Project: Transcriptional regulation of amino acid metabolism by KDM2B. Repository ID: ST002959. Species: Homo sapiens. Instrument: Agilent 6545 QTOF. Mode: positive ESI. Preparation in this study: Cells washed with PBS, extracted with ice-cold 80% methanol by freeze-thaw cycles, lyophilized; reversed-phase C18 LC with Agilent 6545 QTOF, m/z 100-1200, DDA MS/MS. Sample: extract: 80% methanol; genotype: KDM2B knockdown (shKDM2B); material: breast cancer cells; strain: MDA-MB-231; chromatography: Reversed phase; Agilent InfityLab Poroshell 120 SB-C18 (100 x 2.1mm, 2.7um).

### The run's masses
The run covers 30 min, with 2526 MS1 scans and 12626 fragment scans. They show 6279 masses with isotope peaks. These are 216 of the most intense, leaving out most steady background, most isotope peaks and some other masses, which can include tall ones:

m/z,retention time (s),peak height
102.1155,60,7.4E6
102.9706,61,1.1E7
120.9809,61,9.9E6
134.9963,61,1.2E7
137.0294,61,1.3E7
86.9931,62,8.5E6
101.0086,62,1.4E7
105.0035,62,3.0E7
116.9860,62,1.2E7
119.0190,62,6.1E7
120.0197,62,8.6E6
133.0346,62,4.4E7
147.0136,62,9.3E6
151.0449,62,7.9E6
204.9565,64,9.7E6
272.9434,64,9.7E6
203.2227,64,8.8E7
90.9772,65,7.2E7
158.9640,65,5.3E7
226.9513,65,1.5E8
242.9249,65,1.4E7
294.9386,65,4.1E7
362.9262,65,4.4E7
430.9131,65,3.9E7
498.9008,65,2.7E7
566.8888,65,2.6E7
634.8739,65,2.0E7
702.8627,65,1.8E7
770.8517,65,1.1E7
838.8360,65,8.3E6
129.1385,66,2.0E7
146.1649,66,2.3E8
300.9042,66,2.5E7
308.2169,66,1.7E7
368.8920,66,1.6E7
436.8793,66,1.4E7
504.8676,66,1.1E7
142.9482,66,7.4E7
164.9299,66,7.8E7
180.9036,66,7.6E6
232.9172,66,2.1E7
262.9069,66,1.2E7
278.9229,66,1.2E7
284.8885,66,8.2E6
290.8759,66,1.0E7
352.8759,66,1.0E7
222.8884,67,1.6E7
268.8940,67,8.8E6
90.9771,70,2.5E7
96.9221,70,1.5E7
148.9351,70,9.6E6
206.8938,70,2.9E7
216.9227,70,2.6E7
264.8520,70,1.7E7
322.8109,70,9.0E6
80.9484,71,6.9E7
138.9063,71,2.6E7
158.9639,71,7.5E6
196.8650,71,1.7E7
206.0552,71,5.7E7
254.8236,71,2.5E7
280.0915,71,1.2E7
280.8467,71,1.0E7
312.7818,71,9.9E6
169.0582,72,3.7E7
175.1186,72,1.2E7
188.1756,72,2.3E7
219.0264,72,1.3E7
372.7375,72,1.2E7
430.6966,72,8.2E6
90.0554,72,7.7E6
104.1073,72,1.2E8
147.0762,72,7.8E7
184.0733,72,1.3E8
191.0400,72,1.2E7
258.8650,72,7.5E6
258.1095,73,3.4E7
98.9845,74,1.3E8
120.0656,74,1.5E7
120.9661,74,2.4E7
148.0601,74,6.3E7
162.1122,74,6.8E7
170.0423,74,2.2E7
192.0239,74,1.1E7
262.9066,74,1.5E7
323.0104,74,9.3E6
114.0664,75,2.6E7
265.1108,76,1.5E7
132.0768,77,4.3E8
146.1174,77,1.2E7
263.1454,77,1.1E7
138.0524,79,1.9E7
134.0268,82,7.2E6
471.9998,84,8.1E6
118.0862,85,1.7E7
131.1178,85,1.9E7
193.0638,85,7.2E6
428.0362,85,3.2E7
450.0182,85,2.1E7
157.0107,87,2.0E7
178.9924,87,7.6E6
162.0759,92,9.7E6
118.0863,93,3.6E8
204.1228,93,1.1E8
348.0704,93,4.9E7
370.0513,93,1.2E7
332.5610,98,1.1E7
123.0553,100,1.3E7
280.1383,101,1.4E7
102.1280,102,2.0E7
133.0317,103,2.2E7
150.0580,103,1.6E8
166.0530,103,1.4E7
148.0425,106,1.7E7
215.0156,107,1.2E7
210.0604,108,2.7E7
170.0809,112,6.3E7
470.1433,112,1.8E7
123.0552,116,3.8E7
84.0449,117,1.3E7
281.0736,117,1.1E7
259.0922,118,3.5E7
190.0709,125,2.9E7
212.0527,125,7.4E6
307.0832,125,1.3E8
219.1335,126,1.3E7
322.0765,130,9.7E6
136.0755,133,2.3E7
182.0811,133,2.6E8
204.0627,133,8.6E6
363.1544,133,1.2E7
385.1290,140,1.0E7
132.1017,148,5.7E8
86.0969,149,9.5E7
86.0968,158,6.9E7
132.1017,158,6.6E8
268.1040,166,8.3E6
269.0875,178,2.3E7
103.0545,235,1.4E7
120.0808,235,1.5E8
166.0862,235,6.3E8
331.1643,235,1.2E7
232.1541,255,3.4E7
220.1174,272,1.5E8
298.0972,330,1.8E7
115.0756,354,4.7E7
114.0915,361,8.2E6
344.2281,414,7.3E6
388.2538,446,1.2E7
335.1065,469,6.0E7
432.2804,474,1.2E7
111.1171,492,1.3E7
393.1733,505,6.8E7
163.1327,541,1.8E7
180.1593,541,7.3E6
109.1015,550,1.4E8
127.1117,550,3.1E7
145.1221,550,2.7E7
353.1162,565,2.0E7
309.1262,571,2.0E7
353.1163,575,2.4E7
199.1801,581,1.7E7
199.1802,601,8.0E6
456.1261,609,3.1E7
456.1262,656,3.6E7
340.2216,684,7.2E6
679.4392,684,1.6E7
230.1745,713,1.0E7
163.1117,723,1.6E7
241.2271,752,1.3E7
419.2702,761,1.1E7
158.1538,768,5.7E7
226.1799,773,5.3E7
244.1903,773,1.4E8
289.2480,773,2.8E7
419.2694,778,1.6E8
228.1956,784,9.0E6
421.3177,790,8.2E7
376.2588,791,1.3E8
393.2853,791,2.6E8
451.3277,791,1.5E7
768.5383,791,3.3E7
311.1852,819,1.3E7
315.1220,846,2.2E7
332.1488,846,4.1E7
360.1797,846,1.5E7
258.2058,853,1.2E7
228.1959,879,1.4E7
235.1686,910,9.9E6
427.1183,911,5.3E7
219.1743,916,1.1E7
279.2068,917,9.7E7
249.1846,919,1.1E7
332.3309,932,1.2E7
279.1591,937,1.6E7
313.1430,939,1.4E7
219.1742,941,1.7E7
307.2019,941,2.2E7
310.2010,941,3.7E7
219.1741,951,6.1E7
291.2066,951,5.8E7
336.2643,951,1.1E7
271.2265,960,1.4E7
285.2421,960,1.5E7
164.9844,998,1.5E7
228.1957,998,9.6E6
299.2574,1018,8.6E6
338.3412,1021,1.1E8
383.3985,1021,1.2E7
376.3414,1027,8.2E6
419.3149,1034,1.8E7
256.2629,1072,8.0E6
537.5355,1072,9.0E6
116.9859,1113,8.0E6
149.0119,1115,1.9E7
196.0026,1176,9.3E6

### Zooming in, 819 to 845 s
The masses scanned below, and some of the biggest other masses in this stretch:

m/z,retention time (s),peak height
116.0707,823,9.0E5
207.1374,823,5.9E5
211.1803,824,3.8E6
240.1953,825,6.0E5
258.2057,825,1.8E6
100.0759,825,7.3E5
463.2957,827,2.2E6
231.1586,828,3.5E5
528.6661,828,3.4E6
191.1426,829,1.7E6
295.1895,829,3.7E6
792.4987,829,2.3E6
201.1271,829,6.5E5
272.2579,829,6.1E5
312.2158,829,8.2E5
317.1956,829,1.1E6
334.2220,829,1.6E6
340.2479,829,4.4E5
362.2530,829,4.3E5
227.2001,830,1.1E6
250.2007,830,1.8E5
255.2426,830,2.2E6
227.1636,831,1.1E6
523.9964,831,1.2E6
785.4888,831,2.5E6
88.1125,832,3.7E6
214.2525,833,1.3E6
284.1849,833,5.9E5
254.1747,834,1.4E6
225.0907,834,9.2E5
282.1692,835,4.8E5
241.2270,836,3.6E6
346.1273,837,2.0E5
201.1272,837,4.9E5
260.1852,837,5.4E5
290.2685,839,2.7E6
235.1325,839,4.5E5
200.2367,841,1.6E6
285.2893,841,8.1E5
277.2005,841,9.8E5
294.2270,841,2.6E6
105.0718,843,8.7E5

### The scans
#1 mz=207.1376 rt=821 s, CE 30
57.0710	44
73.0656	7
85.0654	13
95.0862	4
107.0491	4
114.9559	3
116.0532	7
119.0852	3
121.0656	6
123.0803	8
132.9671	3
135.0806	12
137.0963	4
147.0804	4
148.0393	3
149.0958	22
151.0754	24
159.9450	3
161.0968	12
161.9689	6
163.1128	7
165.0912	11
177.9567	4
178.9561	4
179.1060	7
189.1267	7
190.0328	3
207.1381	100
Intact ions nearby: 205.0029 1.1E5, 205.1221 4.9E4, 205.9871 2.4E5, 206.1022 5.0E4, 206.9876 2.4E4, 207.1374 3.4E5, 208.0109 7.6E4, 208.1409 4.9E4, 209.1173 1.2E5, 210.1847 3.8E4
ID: Ion C13H19O2+, likely [M+H]+ of C13H18O2; structure open. Estimated probability 0.92.
Peak assignments: 207.1381 C13H19O2+ precursor; 165.0912 C10H13O2+ (loss of C3H6); 163.1128 C11H15O+ (loss of C2H4O); 161.0968 C11H13O+ (loss of C2H6O); 151.0754 C9H11O2+ (loss of C4H8); 149.0958 C10H13O+ (loss of C3H6O); 147.0804 C10H11O+ (loss of C3H8O); 137.0963 C9H13O+ (loss of C4H6O); 135.0806 C9H11O+ (loss of C4H8O); 123.0803 C8H11O+ (loss of C5H8O); 121.0656 C8H9O+ (loss of C5H10O); 119.0852 C9H11+ (loss of C4H8O2); 107.0491 C7H7O+ (loss of C6H12O); 95.0862 C7H11+ (loss of C6H8O2); 85.0654 C5H9O+ (loss of C8H10O); 73.0656 C4H9O+ (loss of C9H10O); 57.0710 C4H9+ (loss of C9H10O2)

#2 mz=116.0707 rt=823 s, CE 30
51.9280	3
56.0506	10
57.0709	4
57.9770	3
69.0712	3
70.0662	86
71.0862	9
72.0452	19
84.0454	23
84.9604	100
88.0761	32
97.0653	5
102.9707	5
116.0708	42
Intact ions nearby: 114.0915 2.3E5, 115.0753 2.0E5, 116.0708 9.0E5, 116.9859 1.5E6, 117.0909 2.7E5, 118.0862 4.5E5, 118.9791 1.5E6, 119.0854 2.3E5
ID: Ion C5H10NO2+, likely [M+H]+ of C5H9NO2; structure open. Estimated probability 0.91.
Peak assignments: 116.0708 C5H10NO2+ precursor; 88.0761 C4H10NO+ (loss of CO); 84.0454 C4H6NO+ (loss of CH4O); 72.0452 C3H6NO+ (loss of C2H4O); 70.0662 C4H8N+ (loss of CH2O2); 57.0709 C4H9+ (loss of CHNO2); 56.0506 C3H6N+ (loss of C2H4O2)

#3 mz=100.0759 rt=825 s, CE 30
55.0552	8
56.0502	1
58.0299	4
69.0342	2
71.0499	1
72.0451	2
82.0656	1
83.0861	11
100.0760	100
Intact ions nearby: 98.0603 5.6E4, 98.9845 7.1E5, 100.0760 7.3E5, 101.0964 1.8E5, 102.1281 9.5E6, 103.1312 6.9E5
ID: Tentative composition C5H10NO+. Estimated probability 0.85.
Peak assignments: 100.0760 C5H10NO+ precursor; 82.0656 C5H8N+ (loss of H2O); 72.0451 C3H6NO+ (loss of C2H4); 71.0499 C4H7O+ (loss of CH3N); 69.0342 C4H5O+ (loss of CH5N); 58.0299 C2H4NO+ (loss of C3H6); 56.0502 C3H6N+ (loss of C2H4O); 55.0552 C4H7+ (loss of CH3NO)

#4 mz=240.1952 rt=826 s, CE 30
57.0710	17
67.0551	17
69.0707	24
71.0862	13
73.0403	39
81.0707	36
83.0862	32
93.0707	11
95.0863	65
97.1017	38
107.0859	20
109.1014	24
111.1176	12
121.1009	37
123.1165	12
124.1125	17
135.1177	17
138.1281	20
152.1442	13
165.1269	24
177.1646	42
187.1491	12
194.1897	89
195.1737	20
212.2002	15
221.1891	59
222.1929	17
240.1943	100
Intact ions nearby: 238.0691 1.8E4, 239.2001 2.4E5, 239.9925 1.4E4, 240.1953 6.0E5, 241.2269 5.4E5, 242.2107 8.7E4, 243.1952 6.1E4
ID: By mass alone: 152.1442 C10H18N+, 138.1281 C9H16N+, 135.1177 C10H15+, 124.1125 C8H14N+, 111.1176 C8H15+, 109.1014 C8H13+, 107.0859 C8H11+, 97.1017 C7H13+, 95.0863 C7H11+, 93.0707 C7H9+, 83.0862 C6H11+, 81.0707 C6H9+, 71.0862 C5H11+, 69.0707 C5H9+.

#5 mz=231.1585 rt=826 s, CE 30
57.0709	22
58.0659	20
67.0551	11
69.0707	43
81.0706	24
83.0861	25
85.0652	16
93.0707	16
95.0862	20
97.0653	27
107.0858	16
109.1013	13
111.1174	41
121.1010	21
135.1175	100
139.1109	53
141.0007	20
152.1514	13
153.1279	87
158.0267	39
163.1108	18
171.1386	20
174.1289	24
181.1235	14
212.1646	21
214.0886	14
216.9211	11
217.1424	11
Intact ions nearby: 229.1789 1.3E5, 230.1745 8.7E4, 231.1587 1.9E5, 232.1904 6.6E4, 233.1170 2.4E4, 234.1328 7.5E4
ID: Ion C12H23O4+, likely [M+H]+ of C12H22O4; structure open. Estimated probability 0.98.
Peak assignments: 181.1235 C11H17O2+; 171.1386 C10H19O2+ (loss of C2H4O2); 153.1279 C10H17O+ (loss of C2H6O3); 135.1175 C10H15+; 121.1010 C9H13+; 111.1174 C8H15+ (loss of C4H8O4); 109.1013 C8H13+ (loss of C4H10O4); 107.0858 C8H11+; 97.0653 C6H9O+ (loss of C6H14O3); 95.0862 C7H11+ (loss of C5H12O4); 93.0707 C7H9+; 85.0652 C5H9O+ (loss of C7H14O3); 83.0861 C6H11+ (loss of C6H12O4); 81.0706 C6H9+ (loss of C6H14O4); 69.0707 C5H9+ (loss of C7H14O4); 67.0551 C5H7+ (loss of C7H16O4); 57.0709 C4H9+ (loss of C8H14O4)
Candidates for C12H22O4 [M+H]+, with the chance of each: Dodecanedioic acid, O=C(O)CCCCCCCCCCC(=O)O, p=28%; 11-methoxy-11-oxoundecanoic acid, COC(=O)CCCCCCCCCC(=O)O, p=12%; something else, p=60%

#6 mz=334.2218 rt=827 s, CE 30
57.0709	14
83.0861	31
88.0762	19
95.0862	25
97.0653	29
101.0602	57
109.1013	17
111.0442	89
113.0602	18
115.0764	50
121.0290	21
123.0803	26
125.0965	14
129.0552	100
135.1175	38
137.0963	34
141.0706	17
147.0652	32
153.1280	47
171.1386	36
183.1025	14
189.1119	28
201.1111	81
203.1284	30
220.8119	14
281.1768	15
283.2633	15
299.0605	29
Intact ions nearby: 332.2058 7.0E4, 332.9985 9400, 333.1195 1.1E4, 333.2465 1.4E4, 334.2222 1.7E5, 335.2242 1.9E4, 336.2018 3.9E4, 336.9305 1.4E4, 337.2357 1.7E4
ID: Ion C16H32NO6+, likely [M+NH4]+ of C16H28O6; structure open. Estimated probability 0.97.
Peak assignments: 281.1768 C16H25O4+ (loss of 2 H2O + NH3); 203.1284 C10H19O4+ (loss of C6H13NO2); 189.1119 C9H17O4+ (loss of C7H15NO2); 183.1025 C10H15O3+; 171.1386 C10H19O2+ (loss of C6H13NO4); 153.1280 C10H17O+ (loss of C6H15NO5); 147.0652 C6H11O4+ (loss of C10H21NO2); 141.0706 C11H9+; 137.0963 C9H13O+; 135.1175 C10H15+; 129.0552 C6H9O3+; 125.0965 C8H13O+; 123.0803 C8H11O+; 121.0290 C7H5O2+; 115.0764 C6H11O2+; 113.0602 C6H9O2+; 111.0442 C6H7O2+; 109.1013 C8H13+; 101.0602 C5H9O2+; 97.0653 C6H9O+; 95.0862 C7H11+; 83.0861 C6H11+; 57.0709 C4H9+
Candidates for C16H28O6 [M+NH4]+, with the chance of each: O=C(O)CCCCCCCCCOC(=O)CCCCC(=O)O (in silico), p=13%; something else, p=87%

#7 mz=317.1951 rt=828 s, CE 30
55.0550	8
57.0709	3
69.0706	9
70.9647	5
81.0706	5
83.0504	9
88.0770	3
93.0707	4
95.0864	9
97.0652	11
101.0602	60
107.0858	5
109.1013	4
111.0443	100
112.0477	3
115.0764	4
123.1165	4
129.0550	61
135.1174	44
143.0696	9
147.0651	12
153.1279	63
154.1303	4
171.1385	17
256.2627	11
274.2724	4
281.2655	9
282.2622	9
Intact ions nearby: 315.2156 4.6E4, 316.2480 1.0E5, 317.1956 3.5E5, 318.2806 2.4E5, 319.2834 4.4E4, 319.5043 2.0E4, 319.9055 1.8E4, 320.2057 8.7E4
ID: Appears at about the same time as scan 6, and the two masses fit one molecule, C16H28O6, as [M+NH4]+ there and [M+H]+ here. So this ion is probably C16H29O6+.
Peak assignments: 171.1385 C10H19O2+ (loss of C6H10O4); 153.1279 C10H17O+ (loss of C6H12O5); 147.0651 C6H11O4+ (loss of C10H18O2); 135.1174 C10H15+ (loss of C6H14O6); 129.0550 C6H9O3+ (loss of C10H20O3); 111.0443 C6H7O2+; 107.0858 C8H11+; 101.0602 C5H9O2+; 97.0652 C6H9O+; 95.0864 C7H11+; 93.0707 C7H9+; 83.0504 C5H7O+; 81.0706 C6H9+; 69.0706 C5H9+; 55.0550 C4H7+

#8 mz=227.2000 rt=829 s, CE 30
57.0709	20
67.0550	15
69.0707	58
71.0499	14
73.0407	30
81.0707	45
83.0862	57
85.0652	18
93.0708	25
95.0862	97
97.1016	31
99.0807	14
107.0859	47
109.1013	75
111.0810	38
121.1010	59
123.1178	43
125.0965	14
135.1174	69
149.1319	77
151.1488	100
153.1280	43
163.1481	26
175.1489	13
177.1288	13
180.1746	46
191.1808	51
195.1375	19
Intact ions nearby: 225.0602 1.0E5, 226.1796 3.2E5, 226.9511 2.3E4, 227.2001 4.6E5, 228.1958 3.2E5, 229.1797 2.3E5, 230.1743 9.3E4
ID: Ion C14H27O2+, likely [M+H]+ of C14H26O2; structure open. Estimated probability 0.93.
Peak assignments: 191.1808 C14H23+ (loss of 2 H2O); 175.1489 C13H19+; 163.1481 C12H19+; 153.1280 C10H17O+ (loss of C4H10O); 151.1488 C11H19+ (loss of C3H8O2); 125.0965 C8H13O+ (loss of C6H14O); 123.1178 C9H15+ (loss of C5H12O2); 121.1010 C9H13+; 111.0810 C7H11O+ (loss of C7H16O); 109.1013 C8H13+ (loss of C6H14O2); 107.0859 C8H11+; 99.0807 C6H11O+ (loss of C8H16O); 97.1016 C7H13+ (loss of C7H14O2); 95.0862 C7H11+ (loss of C7H16O2); 93.0708 C7H9+; 85.0652 C5H9O+ (loss of C9H18O); 83.0862 C6H11+ (loss of C8H16O2); 81.0707 C6H9+ (loss of C8H18O2); 71.0499 C4H7O+ (loss of C10H20O); 69.0707 C5H9+ (loss of C9H18O2); 67.0550 C5H7+ (loss of C9H20O2); 57.0709 C4H9+ (loss of C10H18O2)

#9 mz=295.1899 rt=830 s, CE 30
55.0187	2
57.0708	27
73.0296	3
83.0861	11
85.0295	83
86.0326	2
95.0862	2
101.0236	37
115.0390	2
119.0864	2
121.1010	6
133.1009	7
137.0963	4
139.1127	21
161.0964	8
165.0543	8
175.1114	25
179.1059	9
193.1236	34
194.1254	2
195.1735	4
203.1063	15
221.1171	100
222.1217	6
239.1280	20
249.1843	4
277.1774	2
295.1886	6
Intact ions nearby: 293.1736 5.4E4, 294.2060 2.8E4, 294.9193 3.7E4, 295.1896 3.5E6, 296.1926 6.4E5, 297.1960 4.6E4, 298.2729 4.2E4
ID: Ion C17H27O4+, likely [M+H]+ of C17H26O4; structure open. Estimated probability 0.88.
Peak assignments: 295.1886 C17H27O4+ precursor; 239.1280 C13H19O4+ (loss of C4H8); 193.1236 C12H17O2+ (loss of C5H10O2); 165.0543 C9H9O3+ (loss of C8H18O); 161.0964 C11H13O+ (loss of C6H14O3); 139.1127 C9H15O+ (loss of C8H12O3); 137.0963 C9H13O+ (loss of C8H14O3); 133.1009 C10H13+ (loss of C7H14O4); 121.1010 C9H13+ (loss of C8H14O4); 101.0236 C4H5O3+ (loss of C13H22O); 85.0295 C4H5O2+; 83.0861 C6H11+; 57.0708 C4H9+

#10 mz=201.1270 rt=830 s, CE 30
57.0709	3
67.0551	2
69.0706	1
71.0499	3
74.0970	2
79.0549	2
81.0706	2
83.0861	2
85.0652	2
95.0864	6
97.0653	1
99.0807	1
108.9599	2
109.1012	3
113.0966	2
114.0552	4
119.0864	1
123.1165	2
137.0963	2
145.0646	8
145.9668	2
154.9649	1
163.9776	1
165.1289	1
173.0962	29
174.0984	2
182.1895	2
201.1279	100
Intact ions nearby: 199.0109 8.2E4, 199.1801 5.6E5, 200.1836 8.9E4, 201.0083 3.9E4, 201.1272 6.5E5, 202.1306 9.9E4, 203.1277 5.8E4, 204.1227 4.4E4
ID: Tentative composition C14H17O+. Estimated probability 0.87.
Peak assignments: 201.1279 C14H17O+ precursor; 173.0962 C12H13O+ (loss of C2H4); 145.0646 C10H9O+ (loss of C4H8); 137.0963 C9H13O+ (loss of C5H4); 119.0864 C9H11+ (loss of C5H6O); 113.0966 C7H13O+ (loss of C7H4); 109.1012 C8H13+ (loss of C6H4O); 99.0807 C6H11O+ (loss of C8H6); 95.0864 C7H11+ (loss of C7H6O); 85.0652 C5H9O+ (loss of C9H8); 83.0861 C6H11+ (loss of C8H6O); 81.0706 C6H9+ (loss of C8H8O); 79.0549 C6H7+ (loss of C8H10O); 71.0499 C4H7O+ (loss of C10H10); 69.0706 C5H9+ (loss of C9H8O); 67.0551 C5H7+ (loss of C9H10O); 57.0709 C4H9+ (loss of C10H8O)

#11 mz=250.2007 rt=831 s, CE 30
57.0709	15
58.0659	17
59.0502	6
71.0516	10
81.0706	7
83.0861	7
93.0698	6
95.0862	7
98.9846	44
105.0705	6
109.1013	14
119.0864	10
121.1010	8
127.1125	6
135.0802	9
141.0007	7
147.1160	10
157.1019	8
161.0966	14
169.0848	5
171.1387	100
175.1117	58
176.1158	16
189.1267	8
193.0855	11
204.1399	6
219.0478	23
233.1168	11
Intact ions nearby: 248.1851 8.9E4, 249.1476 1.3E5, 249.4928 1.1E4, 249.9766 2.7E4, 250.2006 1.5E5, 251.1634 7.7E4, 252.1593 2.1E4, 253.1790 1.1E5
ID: Tentative composition C12H28NO4+.

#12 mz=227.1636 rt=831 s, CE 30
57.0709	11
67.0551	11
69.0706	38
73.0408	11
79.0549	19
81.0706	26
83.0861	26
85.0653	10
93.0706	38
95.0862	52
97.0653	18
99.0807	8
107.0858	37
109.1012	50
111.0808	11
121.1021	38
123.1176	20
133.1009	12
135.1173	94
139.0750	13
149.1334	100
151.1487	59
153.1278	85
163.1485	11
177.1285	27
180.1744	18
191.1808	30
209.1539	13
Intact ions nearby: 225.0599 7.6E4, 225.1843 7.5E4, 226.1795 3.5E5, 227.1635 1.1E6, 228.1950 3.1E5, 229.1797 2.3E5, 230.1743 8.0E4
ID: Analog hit: Methyl jasmonate | CCC=CCC1C(=O)CCC1CC(=O)OC | [M+H]+ | delta +2.0157 | +H2. So [M+H]+ of C13H22O3. The scaffold is a hypothesis.
Peak assignments: 209.1539 C13H21O2+ (loss of H2O); 177.1285 C12H17O+; 153.1278 C10H17O+ (loss of C3H6O2); 149.1334 C11H17+ (loss of C2H6O3); 139.0750 C8H11O2+ (loss of C5H12O); 135.1173 C10H15+ (loss of C3H8O3); 133.1009 C10H13+; 123.1176 C9H15+ (loss of C4H8O3); 121.1021 C9H13+ (loss of C4H10O3); 111.0808 C7H11O+ (loss of C6H12O2); 109.1012 C8H13+ (loss of C5H10O3); 107.0858 C8H11+ (loss of C5H12O3); 99.0807 C6H11O+ (loss of C7H12O2); 97.0653 C6H9O+ (loss of C7H14O2); 95.0862 C7H11+ (loss of C6H12O3); 93.0706 C7H9+ (loss of C6H14O3); 85.0653 C5H9O+ (loss of C8H14O2); 83.0861 C6H11+ (loss of C7H12O3); 81.0706 C6H9+ (loss of C7H14O3); 79.0549 C6H7+ (loss of C7H16O3); 69.0706 C5H9+ (loss of C8H14O3); 67.0551 C5H7+ (loss of C8H16O3); 57.0709 C4H9+ (loss of C9H14O3)

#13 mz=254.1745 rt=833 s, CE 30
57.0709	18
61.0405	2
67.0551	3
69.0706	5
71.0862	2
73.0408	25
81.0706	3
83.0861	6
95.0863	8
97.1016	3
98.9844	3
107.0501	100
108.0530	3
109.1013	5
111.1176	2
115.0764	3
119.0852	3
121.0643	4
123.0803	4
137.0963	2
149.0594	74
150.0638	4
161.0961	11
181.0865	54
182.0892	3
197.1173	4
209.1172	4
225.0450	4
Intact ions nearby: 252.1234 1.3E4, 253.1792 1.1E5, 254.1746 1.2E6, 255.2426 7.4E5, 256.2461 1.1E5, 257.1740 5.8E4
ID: Ion C14H24NO3+, likely [M+NH4]+ of C14H20O3; structure open. Estimated probability 0.95.
Peak assignments: 197.1173 C11H17O3+ (loss of C3H7N); 181.0865 C10H13O3+ (loss of C4H11N); 161.0961 C11H13O+; 109.1013 C8H13+ (loss of C6H11NO3); 107.0501 C7H7O+ (loss of C7H17NO2); 95.0863 C7H11+ (loss of C7H13NO3); 83.0861 C6H11+ (loss of C8H13NO3); 69.0706 C5H9+ (loss of C9H15NO3); 57.0709 C4H9+ (loss of C10H15NO3)
Candidates for C14H20O3 [M+NH4]+, with the chance of each: methyl 3-[4-[(2-methylpropan-2-yl)oxy]phenyl]propanoate, COC(=O)CCc1ccc(OC(C)(C)C)cc1, p=29%; something else, p=71%

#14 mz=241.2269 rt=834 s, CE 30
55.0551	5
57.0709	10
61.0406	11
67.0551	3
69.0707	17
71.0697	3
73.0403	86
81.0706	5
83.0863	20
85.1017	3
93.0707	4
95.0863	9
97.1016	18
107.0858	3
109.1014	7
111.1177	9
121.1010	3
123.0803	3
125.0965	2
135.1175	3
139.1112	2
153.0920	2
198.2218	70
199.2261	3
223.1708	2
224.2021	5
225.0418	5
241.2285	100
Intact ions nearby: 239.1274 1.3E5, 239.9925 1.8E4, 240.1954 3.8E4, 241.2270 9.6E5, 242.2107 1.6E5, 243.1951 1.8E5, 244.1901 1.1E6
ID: Ion C14H29N2O+, likely [M+H]+ of C14H28N2O; structure open. Estimated probability 0.87.
Peak assignments: 241.2285 C14H29N2O+ precursor; 224.2021 C14H26NO+ (loss of NH3); 198.2218 C13H28N+ (loss of HNCO); 111.1177 C8H15+ (loss of C6H14N2O); 109.1014 C8H13+ (loss of C6H16N2O); 97.1016 C7H13+ (loss of C7H16N2O); 95.0863 C7H11+ (loss of C7H18N2O); 93.0707 C7H9+; 83.0863 C6H11+ (loss of C8H18N2O); 81.0706 C6H9+ (loss of C8H20N2O); 73.0403 C2H5N2O+ (loss of C12H24); 69.0707 C5H9+ (loss of C9H20N2O); 57.0709 C4H9+ (loss of C10H20N2O); 55.0551 C4H7+ (loss of C10H22N2O)
Candidates for C14H28N2O [M+H]+, with the chance of each: 5,5-dipentyl-1,3-diazinan-2-one, CCCCCC1(CCCCC)CNC(=O)NC1, p=8%; 4-undecylimidazolidin-2-one, CCCCCCCCCCCC1CNC(=O)N1, p=8%; something else, p=84%

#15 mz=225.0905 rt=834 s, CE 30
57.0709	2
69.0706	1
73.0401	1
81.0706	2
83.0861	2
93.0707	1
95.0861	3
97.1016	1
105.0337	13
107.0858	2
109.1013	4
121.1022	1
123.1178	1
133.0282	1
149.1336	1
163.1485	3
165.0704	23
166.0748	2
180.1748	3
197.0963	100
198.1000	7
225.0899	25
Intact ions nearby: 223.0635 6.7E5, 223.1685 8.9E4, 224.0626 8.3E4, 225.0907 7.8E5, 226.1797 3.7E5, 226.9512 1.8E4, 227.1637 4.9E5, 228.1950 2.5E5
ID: The ion is C15H13O2+. Estimated probability 1.00.
Peak assignments: 225.0899 C15H13O2+ precursor; 197.0963 C14H13O+ (loss of CO); 165.0704 C13H9+ (loss of C2H4O2); 105.0337 C7H5O+ (loss of C8H8O)

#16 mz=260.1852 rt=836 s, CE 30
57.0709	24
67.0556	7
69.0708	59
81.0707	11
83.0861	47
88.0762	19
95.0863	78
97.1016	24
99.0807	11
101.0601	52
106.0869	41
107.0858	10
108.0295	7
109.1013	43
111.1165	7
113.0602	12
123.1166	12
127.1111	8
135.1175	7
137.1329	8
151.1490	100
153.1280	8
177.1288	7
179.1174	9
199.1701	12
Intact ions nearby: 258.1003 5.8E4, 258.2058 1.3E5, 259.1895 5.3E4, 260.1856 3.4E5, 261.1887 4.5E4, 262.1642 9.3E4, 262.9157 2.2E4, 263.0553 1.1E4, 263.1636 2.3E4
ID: The ion is C13H26NO4+. Estimated probability 0.99.
Peak assignments: 199.1701 C12H23O2+ (loss of CH3NO2); 177.1288 C12H17O+; 153.1280 C10H17O+ (loss of C3H9NO3); 151.1490 C11H19+ (loss of C2H7NO4); 137.1329 C10H17+ (loss of C3H9NO4); 135.1175 C10H15+; 123.1166 C9H15+ (loss of C4H11NO4); 113.0602 C6H9O2+ (loss of C7H17NO2); 111.1165 C8H15+ (loss of C5H11NO4); 109.1013 C8H13+ (loss of C5H13NO4); 108.0295 C2H6NO4+ (loss of C11H20); 107.0858 C8H11+; 106.0869 C4H12NO2+ (loss of C9H14O2); 101.0601 C5H9O2+ (loss of C8H17NO2); 99.0807 C6H11O+ (loss of C7H15NO3); 97.1016 C7H13+ (loss of C6H13NO4); 95.0863 C7H11+ (loss of C6H15NO4); 88.0762 C4H10NO+ (loss of C9H16O3); 83.0861 C6H11+ (loss of C7H15NO4); 81.0707 C6H9+ (loss of C7H17NO4); 69.0708 C5H9+ (loss of C8H17NO4); 57.0709 C4H9+

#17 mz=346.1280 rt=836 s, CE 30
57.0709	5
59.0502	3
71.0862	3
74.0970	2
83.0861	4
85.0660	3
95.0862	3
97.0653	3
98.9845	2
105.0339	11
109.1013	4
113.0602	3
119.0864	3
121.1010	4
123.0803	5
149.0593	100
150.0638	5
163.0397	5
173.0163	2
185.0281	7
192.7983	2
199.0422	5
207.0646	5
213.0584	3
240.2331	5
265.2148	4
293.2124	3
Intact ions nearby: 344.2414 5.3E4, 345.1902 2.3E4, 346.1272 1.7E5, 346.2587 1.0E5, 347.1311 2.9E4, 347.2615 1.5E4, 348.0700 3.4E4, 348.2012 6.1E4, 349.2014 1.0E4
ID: Ion C18H20NO6+, likely [M+NH4]+ of C18H16O6; structure open. Estimated probability 0.94. Class: Benzene and substituted derivatives.
Peak assignments: 163.0397 C9H7O3+ (loss of C9H13NO3); 149.0593 C9H9O2+ (loss of C9H11NO4); 123.0803 C8H11O+; 105.0339 C7H5O+; 57.0709 C4H9+

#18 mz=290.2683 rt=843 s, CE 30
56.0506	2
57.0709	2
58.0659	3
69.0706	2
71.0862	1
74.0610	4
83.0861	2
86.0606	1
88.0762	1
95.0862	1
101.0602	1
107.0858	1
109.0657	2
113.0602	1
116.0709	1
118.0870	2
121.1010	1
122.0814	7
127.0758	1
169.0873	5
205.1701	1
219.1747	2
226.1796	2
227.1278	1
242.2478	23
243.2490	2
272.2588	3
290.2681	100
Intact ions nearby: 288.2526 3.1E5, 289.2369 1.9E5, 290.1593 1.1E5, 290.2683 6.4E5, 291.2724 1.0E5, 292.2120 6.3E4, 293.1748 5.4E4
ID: Mass differences fit H2O to 272.2588. By mass alone: 122.0814 C4H12NO3+, 118.0870 C5H12NO2+, 86.0606 C4H8NO+, 83.0861 C6H11+, 71.0862 C5H11+, 69.0706 C5H9+, 58.0659 C3H8N+.

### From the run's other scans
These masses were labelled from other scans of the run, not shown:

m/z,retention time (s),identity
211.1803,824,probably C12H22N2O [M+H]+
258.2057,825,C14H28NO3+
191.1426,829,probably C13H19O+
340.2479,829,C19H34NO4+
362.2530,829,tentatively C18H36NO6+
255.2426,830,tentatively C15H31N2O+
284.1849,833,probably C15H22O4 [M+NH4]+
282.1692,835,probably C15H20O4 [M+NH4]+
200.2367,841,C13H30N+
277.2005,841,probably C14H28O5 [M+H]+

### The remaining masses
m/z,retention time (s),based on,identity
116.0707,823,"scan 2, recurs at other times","probably C5H9NO2 [M+H]+ (perhaps background, or a peak's tail)"
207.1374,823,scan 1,probably C13H18O2 [M+H]+
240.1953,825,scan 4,not assigned
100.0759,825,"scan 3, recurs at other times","tentatively C5H10NO+ (perhaps background, or a peak's tail)"
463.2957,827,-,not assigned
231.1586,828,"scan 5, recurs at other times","probably C12H22O4 [M+H]+ (perhaps background, or a peak's tail)"
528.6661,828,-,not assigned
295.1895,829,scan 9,probably C17H26O4 [M+H]+
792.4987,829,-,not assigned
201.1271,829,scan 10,tentatively C14H17O+
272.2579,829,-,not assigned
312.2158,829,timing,probably [M+NH4]+ of the molecule that gives 295.1895 (C17H26O4)
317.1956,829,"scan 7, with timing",probably [M+H]+ of the molecule that gives 334.2220 (C16H28O6)
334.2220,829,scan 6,probably C16H28O6 [M+NH4]+
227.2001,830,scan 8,probably C14H26O2 [M+H]+
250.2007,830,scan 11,tentatively C12H28NO4+
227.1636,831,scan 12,probably C13H22O3 [M+H]+
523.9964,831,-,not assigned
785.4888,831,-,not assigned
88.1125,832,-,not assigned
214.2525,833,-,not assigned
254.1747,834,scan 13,probably C14H20O3 [M+NH4]+
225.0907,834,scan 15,C15H13O2+
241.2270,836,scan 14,probably C14H28N2O [M+H]+
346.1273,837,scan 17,probably C18H16O6 [M+NH4]+
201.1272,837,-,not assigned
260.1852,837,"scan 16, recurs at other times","C13H26NO4+ (perhaps background, or a peak's tail)"
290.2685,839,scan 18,not assigned
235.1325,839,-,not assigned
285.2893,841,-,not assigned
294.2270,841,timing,probably [M+NH4]+ of the molecule that gives 277.2005 (C14H28O5)
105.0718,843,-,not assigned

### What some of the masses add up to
- At 829 s, 2 masses probably come from one molecule, C17H26O4: 295.1895 [M+H]+ and 312.2158 [M+NH4]+.
- At 829 s, 2 masses probably come from one molecule, C16H28O6: 334.2220 [M+NH4]+ and 317.1956 [M+H]+.
- At 841 s, 2 masses probably come from one molecule, C14H28O5: 277.2005 [M+H]+ and 294.2270 [M+NH4]+.